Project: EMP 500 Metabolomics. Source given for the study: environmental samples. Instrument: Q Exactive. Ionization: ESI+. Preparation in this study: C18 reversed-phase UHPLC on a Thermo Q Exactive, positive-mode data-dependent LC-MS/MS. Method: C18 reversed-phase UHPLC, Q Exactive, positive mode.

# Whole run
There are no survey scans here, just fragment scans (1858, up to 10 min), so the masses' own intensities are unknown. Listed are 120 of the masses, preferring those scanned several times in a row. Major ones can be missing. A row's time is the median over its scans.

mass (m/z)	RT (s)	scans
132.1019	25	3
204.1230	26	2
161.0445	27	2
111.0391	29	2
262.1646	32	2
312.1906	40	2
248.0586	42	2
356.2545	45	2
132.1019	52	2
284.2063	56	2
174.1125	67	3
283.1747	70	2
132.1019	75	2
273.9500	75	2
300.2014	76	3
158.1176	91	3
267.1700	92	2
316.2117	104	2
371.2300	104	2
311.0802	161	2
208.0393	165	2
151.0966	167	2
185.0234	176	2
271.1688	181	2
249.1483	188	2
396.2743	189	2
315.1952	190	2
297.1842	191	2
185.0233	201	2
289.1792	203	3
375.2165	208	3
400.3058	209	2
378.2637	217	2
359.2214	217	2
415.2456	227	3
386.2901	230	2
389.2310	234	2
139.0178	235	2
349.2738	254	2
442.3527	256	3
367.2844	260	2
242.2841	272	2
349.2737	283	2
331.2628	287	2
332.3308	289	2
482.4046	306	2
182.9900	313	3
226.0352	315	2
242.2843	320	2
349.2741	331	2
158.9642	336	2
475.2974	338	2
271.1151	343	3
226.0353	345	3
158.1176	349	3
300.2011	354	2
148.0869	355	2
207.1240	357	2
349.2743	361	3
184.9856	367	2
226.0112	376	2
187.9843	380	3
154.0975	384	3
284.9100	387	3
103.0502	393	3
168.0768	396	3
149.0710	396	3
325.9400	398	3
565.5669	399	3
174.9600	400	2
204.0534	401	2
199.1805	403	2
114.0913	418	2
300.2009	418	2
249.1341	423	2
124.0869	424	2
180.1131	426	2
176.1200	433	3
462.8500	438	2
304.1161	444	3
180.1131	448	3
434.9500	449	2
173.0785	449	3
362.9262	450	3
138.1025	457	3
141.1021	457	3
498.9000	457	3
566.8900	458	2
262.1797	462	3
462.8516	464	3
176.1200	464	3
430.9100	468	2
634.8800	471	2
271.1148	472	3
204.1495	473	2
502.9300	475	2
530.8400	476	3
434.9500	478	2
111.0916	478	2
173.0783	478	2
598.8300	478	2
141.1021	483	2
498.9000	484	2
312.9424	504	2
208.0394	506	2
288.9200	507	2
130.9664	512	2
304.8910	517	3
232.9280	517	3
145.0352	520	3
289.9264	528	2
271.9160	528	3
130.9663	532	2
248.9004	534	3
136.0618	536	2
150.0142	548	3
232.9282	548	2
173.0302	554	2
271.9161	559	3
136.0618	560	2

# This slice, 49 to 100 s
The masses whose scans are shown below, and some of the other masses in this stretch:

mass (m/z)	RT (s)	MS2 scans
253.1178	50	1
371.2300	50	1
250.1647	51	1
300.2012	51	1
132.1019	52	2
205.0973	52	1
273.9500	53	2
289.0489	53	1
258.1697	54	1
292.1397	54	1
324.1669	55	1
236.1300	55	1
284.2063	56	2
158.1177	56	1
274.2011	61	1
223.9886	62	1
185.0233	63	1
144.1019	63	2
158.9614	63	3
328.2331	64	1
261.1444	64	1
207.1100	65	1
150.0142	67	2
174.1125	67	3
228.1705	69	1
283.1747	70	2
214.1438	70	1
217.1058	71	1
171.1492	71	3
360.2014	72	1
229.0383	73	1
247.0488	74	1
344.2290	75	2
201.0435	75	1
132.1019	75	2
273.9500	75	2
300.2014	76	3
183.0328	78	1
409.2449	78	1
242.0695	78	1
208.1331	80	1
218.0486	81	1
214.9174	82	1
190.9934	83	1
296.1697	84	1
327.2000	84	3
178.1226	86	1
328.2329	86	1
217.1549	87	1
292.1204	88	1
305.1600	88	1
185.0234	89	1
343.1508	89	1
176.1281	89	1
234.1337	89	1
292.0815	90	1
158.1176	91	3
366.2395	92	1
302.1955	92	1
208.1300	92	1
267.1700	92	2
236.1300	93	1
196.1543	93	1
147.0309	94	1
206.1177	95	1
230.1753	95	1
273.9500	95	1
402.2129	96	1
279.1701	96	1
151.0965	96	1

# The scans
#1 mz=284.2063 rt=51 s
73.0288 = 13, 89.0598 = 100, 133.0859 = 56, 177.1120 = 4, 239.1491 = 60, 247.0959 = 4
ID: Ion C12H30NO6+, likely [M+NH4]+ of C12H26O6; structure open. Class: Organooxygen compounds.
Possible structures for C12H26O6 [M+NH4]+ (probability):
- 3,6,9,12,15-Pentaoxaheptadecan-1-ol, CCOCCOCCOCCOCCOCCO 0.54
- not listed 0.46
Peak assignments:
- 73.0288 C3H5O2+
- 89.0598 C4H9O2+
- 133.0859 C6H13O3+
- 239.1491 C10H23O6+ loss of C2H7N

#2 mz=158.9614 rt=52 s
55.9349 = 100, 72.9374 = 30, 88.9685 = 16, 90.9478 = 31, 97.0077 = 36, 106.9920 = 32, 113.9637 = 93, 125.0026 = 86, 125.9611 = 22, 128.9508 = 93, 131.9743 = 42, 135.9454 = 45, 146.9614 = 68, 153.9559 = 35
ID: Reads as salt cluster ion.

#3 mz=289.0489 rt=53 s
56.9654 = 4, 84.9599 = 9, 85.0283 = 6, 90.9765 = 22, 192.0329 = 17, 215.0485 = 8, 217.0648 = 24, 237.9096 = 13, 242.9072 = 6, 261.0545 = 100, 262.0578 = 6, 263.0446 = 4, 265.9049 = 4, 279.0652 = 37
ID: Tentative composition C18H9O4+.
Peak assignments:
- 217.0648 C16H9O+ loss of C2O3
- 261.0545 C17H9O3+ loss of CO

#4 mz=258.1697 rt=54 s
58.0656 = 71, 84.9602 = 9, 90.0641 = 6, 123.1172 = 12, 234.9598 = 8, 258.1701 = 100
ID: Tentative composition C13H24NO4+.
Possible structures for C13H23NO4 [M+H]+ (probability):
- 4-oxo-4-(2,2,6,6-tetramethylpiperidin-4-yl)oxybutanoic acid, CC1(C)CC(OC(=O)CCC(=O)O)CC(C)(C)N1 0.14
- C=CCN(C(=O)OC(C)(C)C)C(=O)OC(C)(C)C 0.05
- COC(=O)CC(=O)OC1CC(C)(C)NC(C)(C)C1 0.04
- C=CCOC(=O)N(C)C(C)C(=O)OCCCCC 0.03
- not listed 0.74
Peak assignments:
- 58.0656 C3H8N+
- 123.1172 C9H15+
- 258.1701 C13H24NO4+ precursor

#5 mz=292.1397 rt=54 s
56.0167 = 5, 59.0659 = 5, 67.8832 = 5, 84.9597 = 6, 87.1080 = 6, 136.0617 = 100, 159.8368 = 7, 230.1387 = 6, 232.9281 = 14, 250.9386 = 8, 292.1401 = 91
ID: No confident match or formula.

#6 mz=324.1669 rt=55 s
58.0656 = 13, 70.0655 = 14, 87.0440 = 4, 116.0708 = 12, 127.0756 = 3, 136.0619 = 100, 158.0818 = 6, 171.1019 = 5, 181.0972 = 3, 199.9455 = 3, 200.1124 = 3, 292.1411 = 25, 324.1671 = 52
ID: Neutral losses: CH4O to 292.1411. Small ions: 171.1019 C9H15O3+, 158.0818 C7H12NO3+, 116.0708 C5H10NO2+, 70.0655 C4H8N+, 58.0656 C3H8N+.

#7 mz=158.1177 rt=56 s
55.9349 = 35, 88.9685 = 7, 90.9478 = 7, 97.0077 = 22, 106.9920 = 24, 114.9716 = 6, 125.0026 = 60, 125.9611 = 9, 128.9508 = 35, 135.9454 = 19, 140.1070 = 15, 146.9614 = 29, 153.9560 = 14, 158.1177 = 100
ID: The ion is C8H16NO2+. A better scan would help confirm this. Much of the strong signal is not assigned to this ion.

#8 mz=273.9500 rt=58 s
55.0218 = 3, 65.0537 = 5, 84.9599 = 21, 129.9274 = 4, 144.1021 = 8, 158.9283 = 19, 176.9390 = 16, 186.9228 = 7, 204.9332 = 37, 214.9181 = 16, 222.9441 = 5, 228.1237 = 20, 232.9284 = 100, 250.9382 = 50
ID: Reads as inorganic or metal-containing ion.

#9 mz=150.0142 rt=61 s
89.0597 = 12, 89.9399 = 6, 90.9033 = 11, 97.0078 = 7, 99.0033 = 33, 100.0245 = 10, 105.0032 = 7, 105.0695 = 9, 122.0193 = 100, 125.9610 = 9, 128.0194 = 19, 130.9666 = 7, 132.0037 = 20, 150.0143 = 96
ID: Neutral losses: H2O to 132.0037, CO to 122.0193.

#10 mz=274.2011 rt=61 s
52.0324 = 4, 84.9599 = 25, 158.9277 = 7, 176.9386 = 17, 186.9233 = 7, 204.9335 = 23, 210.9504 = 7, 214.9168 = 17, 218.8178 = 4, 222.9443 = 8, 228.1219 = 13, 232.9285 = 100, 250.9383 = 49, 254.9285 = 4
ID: Reads as inorganic or metal-containing ion.

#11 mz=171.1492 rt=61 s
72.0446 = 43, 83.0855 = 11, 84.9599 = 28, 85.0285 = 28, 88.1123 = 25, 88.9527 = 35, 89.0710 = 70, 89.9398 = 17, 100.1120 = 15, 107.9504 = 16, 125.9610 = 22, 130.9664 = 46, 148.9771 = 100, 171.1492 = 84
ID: Tentative composition C9H19N2O+. Much of the strong signal is not assigned to this ion.

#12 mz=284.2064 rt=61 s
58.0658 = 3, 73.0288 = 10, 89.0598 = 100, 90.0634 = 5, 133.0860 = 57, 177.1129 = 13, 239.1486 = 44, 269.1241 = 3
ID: Ion C12H30NO6+, likely [M+NH4]+ of C12H26O6; structure open. Class: Organooxygen compounds.
Possible structures for C12H26O6 [M+NH4]+ (probability):
- 3,6,9,12,15-Pentaoxaheptadecan-1-ol, CCOCCOCCOCCOCCOCCO 0.54
- not listed 0.46
Peak assignments:
- 73.0288 C3H5O2+
- 89.0598 C4H9O2+
- 133.0860 C6H13O3+
- 239.1486 C10H23O6+ loss of C2H7N

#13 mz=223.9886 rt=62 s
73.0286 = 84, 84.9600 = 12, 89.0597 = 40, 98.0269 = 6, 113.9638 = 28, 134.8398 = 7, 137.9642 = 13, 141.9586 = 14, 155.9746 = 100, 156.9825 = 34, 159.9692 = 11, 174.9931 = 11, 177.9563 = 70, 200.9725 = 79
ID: Reads as inorganic or metal-containing ion.

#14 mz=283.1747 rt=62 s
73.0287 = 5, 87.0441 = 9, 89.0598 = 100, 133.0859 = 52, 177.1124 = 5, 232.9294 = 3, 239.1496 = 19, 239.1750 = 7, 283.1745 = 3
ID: [M+H]+ of Hexaethylene glycol (C12H26O7); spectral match. OCCOCCOCCOCCOCCOCCO A positional isomer or stereoisomer could give the same spectrum. Belongs to Organic oxygen compounds > Organooxygen compounds.
Peak assignments:
- 87.0441 C4H7O2+
- 89.0598 C4H9O2+ (piece *CCOCCO)
- 133.0859 C6H13O3+ (piece *CCOCCOCCO)
- 177.1124 C8H17O4+ (piece *CCOCCOCCOCCO)
- 239.1496 C10H23O6+ loss of C2H4O
- 283.1745 C12H27O7+ precursor

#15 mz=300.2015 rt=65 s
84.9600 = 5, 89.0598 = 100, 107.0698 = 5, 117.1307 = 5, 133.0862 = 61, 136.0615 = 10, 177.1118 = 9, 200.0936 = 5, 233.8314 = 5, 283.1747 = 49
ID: Best structure, with high confidence: Hexaethylene glycol, OCCOCCOCCOCCOCCOCCO (C12H26O7, [M+NH4]+). Class: Organooxygen compounds.
Possible structures for C12H26O7 [M+NH4]+ (probability):
- Hexaethylene glycol, OCCOCCOCCOCCOCCOCCO 0.93
- not listed 0.07
Peak assignments:
- 89.0598 C4H9O2+ (piece *CCOCCO)
- 107.0698 C4H11O3+ (piece *OCCOCCO)
- 133.0862 C6H13O3+ (piece *CCOCCOCCO)
- 283.1747 C12H27O7+ loss of NH3

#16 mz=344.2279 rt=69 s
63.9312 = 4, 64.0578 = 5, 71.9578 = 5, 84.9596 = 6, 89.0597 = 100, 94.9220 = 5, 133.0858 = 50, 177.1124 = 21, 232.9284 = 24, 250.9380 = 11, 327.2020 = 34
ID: Best structure, with high confidence: heptaethylene glycol, OCCOCCOCCOCCOCCOCCOCCO (C14H30O8, [M+NH4]+). Class: Organooxygen compounds.
Possible structures for C14H30O8 [M+NH4]+ (probability):
- heptaethylene glycol, OCCOCCOCCOCCOCCOCCOCCO 0.93
- not listed 0.07
Peak assignments:
- 89.0597 C4H9O2+ (piece *CCOCCO)
- 133.0858 C6H13O3+ (piece *CCOCCOCCO)
- 177.1124 C8H17O4+ (piece *CCOCCOCCOCCO)
- 327.2020 C14H31O8+ loss of NH3

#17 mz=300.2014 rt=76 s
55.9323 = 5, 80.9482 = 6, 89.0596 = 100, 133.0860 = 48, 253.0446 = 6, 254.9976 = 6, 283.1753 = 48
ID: Best structure, with high confidence: Hexaethylene glycol, OCCOCCOCCOCCOCCOCCO (C12H26O7, [M+NH4]+). Class: Organooxygen compounds.
Possible structures for C12H26O7 [M+NH4]+ (probability):
- Hexaethylene glycol, OCCOCCOCCOCCOCCOCCO 0.92
- not listed 0.08
Peak assignments:
- 89.0596 C4H9O2+ (piece *CCOCCO)
- 133.0860 C6H13O3+ (piece *CCOCCOCCO)
- 283.1753 C12H27O7+ loss of NH3

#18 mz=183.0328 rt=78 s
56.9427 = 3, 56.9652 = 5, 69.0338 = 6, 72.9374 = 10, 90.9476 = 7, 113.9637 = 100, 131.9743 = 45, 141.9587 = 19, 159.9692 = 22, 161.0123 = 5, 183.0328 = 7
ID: Probably not a sample metabolite as such: iron adduct ion, FeC7H13NO+.

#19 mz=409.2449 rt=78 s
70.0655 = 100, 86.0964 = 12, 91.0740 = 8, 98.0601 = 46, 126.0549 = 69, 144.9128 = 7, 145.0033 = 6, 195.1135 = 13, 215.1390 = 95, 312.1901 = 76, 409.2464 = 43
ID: Ion C20H33N4O5+, likely [M+H]+ of C20H32N4O5; structure open. Class: Polypeptides.
Possible structures for C20H32N4O5 [M+H]+ (probability):
- CC(C)C(NC(=O)C1CCCN1C(=O)C1CCCN1C(=O)C1CCCN1)C(=O)O (in silico) 0.22
- not listed 0.78
Peak assignments:
- 70.0655 C4H8N+
- 86.0964 C5H12N+
- 98.0601 C5H8NO+
- 126.0549 C6H8NO2+
- 195.1135 C10H15N2O2+
- 215.1390 C10H19N2O3+
- 409.2464 C20H33N4O5+ precursor

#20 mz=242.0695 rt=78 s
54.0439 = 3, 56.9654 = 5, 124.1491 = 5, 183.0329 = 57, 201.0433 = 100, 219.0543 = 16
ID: Formula candidates: C7H16NO6S+ 0.35.

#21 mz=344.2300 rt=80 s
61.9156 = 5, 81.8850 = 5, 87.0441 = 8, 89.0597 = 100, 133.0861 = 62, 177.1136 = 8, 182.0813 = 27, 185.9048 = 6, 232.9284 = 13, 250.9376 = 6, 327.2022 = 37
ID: The ion is C14H34NO8+. Class: Organooxygen compounds.
Peak assignments:
- 87.0441 C4H7O2+
- 89.0597 C4H9O2+
- 133.0861 C6H13O3+
- 182.0813 C9H12NO3+
- 327.2022 C14H31O8+ loss of NH3

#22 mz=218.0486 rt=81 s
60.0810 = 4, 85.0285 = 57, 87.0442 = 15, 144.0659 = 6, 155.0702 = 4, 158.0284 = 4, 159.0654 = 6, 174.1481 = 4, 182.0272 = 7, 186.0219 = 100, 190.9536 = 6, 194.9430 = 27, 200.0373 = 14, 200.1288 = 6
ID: Tentative composition C8H12NO4S+.
Peak assignments:
- 85.0285 C4H5O2+
- 87.0442 C4H7O2+
- 144.0659 C6H10NO3+ loss of C2H2OS
- 155.0702 C8H11O3+ loss of HNOS
- 159.0654 C7H11O4+ loss of CHNS
- 182.0272 C8H8NO2S+ loss of 2 H2O
- 186.0219 C7H8NO3S+ loss of CH4O
- 200.0373 C8H10NO3S+ loss of H2O

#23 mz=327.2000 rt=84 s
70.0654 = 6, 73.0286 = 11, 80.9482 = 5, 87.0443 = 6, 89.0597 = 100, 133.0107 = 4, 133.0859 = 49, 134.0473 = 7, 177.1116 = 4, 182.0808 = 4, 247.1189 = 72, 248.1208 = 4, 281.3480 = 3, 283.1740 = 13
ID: Best structure, with high confidence: heptaethylene glycol, OCCOCCOCCOCCOCCOCCOCCO (C14H30O8, [M+H]+). Class: Organooxygen compounds.
Possible structures for C14H30O8 [M+H]+ (probability):
- heptaethylene glycol, OCCOCCOCCOCCOCCOCCOCCO 0.91
- not listed 0.09
Peak assignments:
- 73.0286 C3H5O2+
- 87.0443 C4H7O2+
- 89.0597 C4H9O2+ (piece *CCOCCO)
- 133.0859 C6H13O3+ (piece *CCOCCOCCO)
- 177.1116 C8H17O4+ (piece *CCOCCOCCOCCO)
- 247.1189 C11H19O6+
- 283.1740 C12H27O7+ loss of C2H4O

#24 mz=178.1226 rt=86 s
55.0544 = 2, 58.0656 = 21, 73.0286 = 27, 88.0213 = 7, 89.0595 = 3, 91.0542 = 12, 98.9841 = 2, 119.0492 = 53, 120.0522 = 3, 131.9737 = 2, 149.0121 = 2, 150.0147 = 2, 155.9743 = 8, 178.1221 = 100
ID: The ion is C11H16NO+.
Possible structures for C11H16NO [M]+ (probability):
- trimethyl(phenacyl)azanium, C[N+](C)(C)CC(=O)c1ccccc1 0.40
- (2-formylphenyl)methyl-trimethylazanium, C[N+](C)(C)Cc1ccccc1C=O 0.14
- (3-formylphenyl)methyl-trimethylazanium, C[N+](C)(C)Cc1cccc(C=O)c1 0.10
- (4-formylphenyl)methyl-trimethylazanium, C[N+](C)(C)Cc1ccc(C=O)cc1 0.03
- not listed 0.33
Peak assignments:
- 58.0656 C3H8N+
- 91.0542 C7H7+ loss of C4H9NO
- 119.0492 C8H7O+ loss of C3H9N
- 178.1221 C11H16NO+ precursor

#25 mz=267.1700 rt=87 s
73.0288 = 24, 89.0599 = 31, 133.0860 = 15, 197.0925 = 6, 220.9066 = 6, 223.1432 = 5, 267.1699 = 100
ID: Tentative composition C14H23N2O3+.
Peak assignments:
- 73.0288 C3H5O2+
- 197.0925 C9H13N2O3+ loss of C5H10
- 223.1432 C12H19N2O2+ loss of C2H4O
- 267.1699 C14H23N2O3+ precursor

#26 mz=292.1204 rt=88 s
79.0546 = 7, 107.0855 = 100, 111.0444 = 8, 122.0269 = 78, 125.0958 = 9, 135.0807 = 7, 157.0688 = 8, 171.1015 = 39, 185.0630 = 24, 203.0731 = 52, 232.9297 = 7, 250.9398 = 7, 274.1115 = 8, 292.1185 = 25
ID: Ion C12H22NO5S+, likely [M+H]+ of C12H21NO5S; structure open.
Peak assignments:
- 79.0546 C6H7+
- 107.0855 C8H11+
- 111.0444 C6H7O2+
- 122.0269 C3H8NO2S+
- 125.0958 C8H13O+
- 135.0807 C9H11O+
- 157.0688 C8H13OS+
- 171.1015 C9H15O3+
- 185.0630 C9H13O2S+
- 203.0731 C9H15O3S+ loss of C3H7NO2
- 274.1115 C12H20NO4S+ loss of H2O
- 292.1185 C12H22NO5S+ precursor

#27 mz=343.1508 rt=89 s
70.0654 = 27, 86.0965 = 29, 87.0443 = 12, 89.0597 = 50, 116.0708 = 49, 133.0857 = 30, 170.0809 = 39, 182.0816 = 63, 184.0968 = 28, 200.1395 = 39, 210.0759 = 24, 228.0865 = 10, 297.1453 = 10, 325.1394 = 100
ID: Tentative composition C15H23N2O7+.
Peak assignments:
- 70.0654 C4H8N+
- 86.0965 C5H12N+
- 87.0443 C4H7O2+
- 89.0597 C4H9O2+
- 116.0708 C5H10NO2+
- 133.0857 C6H13O3+
- 170.0809 C8H12NO3+
- 182.0816 C9H12NO3+
- 184.0968 C9H14NO3+
- 210.0759 C10H12NO4+
- 228.0865 C10H14NO5+
- 297.1453 C14H21N2O5+ loss of CH2O2
- 325.1394 C15H21N2O6+ loss of H2O

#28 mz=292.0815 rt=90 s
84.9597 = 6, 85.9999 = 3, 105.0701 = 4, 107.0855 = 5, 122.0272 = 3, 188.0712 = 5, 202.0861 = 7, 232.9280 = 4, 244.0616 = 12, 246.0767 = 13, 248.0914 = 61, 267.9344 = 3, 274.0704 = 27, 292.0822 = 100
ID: Tentative composition C14H14NO6+.
Peak assignments:
- 105.0701 C8H9+
- 107.0855 C8H11+
- 188.0712 C11H10NO2+
- 202.0861 C12H12NO2+ loss of C2H2O4
- 244.0616 C13H10NO4+ loss of CH4O2
- 246.0767 C13H12NO4+ loss of CH2O2
- 248.0914 C13H14NO4+ loss of CO2
- 274.0704 C14H12NO5+ loss of H2O
- 292.0822 C14H14NO6+ precursor

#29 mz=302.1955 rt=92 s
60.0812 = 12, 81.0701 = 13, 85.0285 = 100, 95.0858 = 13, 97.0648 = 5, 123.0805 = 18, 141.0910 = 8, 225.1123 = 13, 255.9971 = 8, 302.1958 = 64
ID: acylcarnitine; CAR 8:1;O; C15H27NO5; [M+H]+.
Peak assignments:
- 60.0812 C3H10N+
- 81.0701 C6H9+
- 85.0285 C4H5O2+
- 95.0858 C7H11+
- 97.0648 C6H9O+
- 123.0805 C8H11O+
- 141.0910 C8H13O2+
- 225.1123 C12H17O4+
- 302.1958 C15H28NO5+ precursor

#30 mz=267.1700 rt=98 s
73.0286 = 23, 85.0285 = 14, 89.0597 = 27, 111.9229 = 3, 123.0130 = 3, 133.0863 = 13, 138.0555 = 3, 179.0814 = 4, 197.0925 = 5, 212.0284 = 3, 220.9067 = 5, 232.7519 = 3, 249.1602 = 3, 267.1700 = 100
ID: Tentative composition C14H23N2O3+.
Peak assignments:
- 73.0286 C3H5O2+
- 85.0285 C4H5O2+
- 138.0555 C7H8NO2+
- 179.0814 C9H11N2O2+ loss of C5H12O
- 197.0925 C9H13N2O3+ loss of C5H10
- 249.1602 C14H21N2O2+ loss of H2O
- 267.1700 C14H23N2O3+ precursor

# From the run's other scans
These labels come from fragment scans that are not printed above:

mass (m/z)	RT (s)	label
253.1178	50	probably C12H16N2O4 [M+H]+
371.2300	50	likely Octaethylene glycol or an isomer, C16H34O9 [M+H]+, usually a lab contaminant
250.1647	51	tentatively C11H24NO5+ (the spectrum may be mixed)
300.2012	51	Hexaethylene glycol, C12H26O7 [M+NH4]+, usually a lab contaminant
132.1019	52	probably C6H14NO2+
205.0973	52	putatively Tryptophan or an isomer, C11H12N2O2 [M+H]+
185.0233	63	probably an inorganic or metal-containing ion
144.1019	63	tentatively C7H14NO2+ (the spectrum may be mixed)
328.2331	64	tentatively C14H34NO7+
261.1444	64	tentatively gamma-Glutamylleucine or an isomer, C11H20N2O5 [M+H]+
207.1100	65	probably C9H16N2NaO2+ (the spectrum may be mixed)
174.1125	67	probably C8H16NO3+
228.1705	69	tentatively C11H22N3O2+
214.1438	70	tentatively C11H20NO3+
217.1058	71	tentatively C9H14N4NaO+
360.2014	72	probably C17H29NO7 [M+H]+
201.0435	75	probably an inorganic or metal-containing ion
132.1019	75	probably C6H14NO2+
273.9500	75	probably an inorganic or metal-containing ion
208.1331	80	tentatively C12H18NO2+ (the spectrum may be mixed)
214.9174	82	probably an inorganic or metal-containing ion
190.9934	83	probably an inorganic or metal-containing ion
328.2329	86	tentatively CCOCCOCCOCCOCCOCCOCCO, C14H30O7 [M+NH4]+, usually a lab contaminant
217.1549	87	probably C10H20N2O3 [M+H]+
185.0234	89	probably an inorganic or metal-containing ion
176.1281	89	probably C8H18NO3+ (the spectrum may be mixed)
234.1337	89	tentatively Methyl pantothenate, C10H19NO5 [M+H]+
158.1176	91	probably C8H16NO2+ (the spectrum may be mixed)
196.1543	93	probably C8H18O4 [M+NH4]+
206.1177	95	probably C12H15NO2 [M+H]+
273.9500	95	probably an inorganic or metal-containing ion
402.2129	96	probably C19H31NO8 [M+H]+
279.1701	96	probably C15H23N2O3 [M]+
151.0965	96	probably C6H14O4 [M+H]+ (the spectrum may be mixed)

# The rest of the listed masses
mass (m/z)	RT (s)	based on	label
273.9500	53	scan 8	probably an inorganic or metal-containing ion
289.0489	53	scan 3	tentatively C18H9O4+
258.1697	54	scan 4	tentatively C13H24NO4+
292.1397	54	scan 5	not assigned
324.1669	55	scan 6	not assigned
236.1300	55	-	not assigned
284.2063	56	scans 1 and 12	probably C12H26O6 [M+NH4]+
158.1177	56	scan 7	probably C8H16NO2+ (the spectrum may be mixed)
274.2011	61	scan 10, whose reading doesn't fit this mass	not assigned
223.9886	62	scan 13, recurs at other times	probably an inorganic or metal-containing ion (perhaps background, or a peak's tail)
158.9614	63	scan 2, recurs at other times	probably a salt cluster ion (perhaps background, or a peak's tail)
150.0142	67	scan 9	not assigned
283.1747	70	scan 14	putatively Hexaethylene glycol, C12H26O7 [M+H]+, usually a lab contaminant
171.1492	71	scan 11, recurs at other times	tentatively C9H19N2O+ (the spectrum may be mixed) (perhaps background, or a peak's tail)
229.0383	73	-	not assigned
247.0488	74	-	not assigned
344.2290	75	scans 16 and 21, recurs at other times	heptaethylene glycol, C14H30O8 [M+NH4]+, usually a lab contaminant (perhaps background, or a peak's tail)
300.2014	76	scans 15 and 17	Hexaethylene glycol, C12H26O7 [M+NH4]+, usually a lab contaminant
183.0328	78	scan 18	probably an iron adduct ion
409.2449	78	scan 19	probably C20H32N4O5 [M+H]+
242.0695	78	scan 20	not assigned
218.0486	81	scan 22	tentatively C8H12NO4S+
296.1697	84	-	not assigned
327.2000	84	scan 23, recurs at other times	heptaethylene glycol, C14H30O8 [M+H]+, usually a lab contaminant (perhaps background, or a peak's tail)
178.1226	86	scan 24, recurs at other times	C11H16NO+ (perhaps background, or a peak's tail)
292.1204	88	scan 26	probably C12H21NO5S [M+H]+
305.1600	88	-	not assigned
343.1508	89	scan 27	tentatively C15H23N2O7+
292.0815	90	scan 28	tentatively C14H14NO6+
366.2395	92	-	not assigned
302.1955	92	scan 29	CAR 8:1;O, C15H27NO5 [M+H]+
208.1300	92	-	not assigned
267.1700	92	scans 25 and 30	tentatively C14H23N2O3+
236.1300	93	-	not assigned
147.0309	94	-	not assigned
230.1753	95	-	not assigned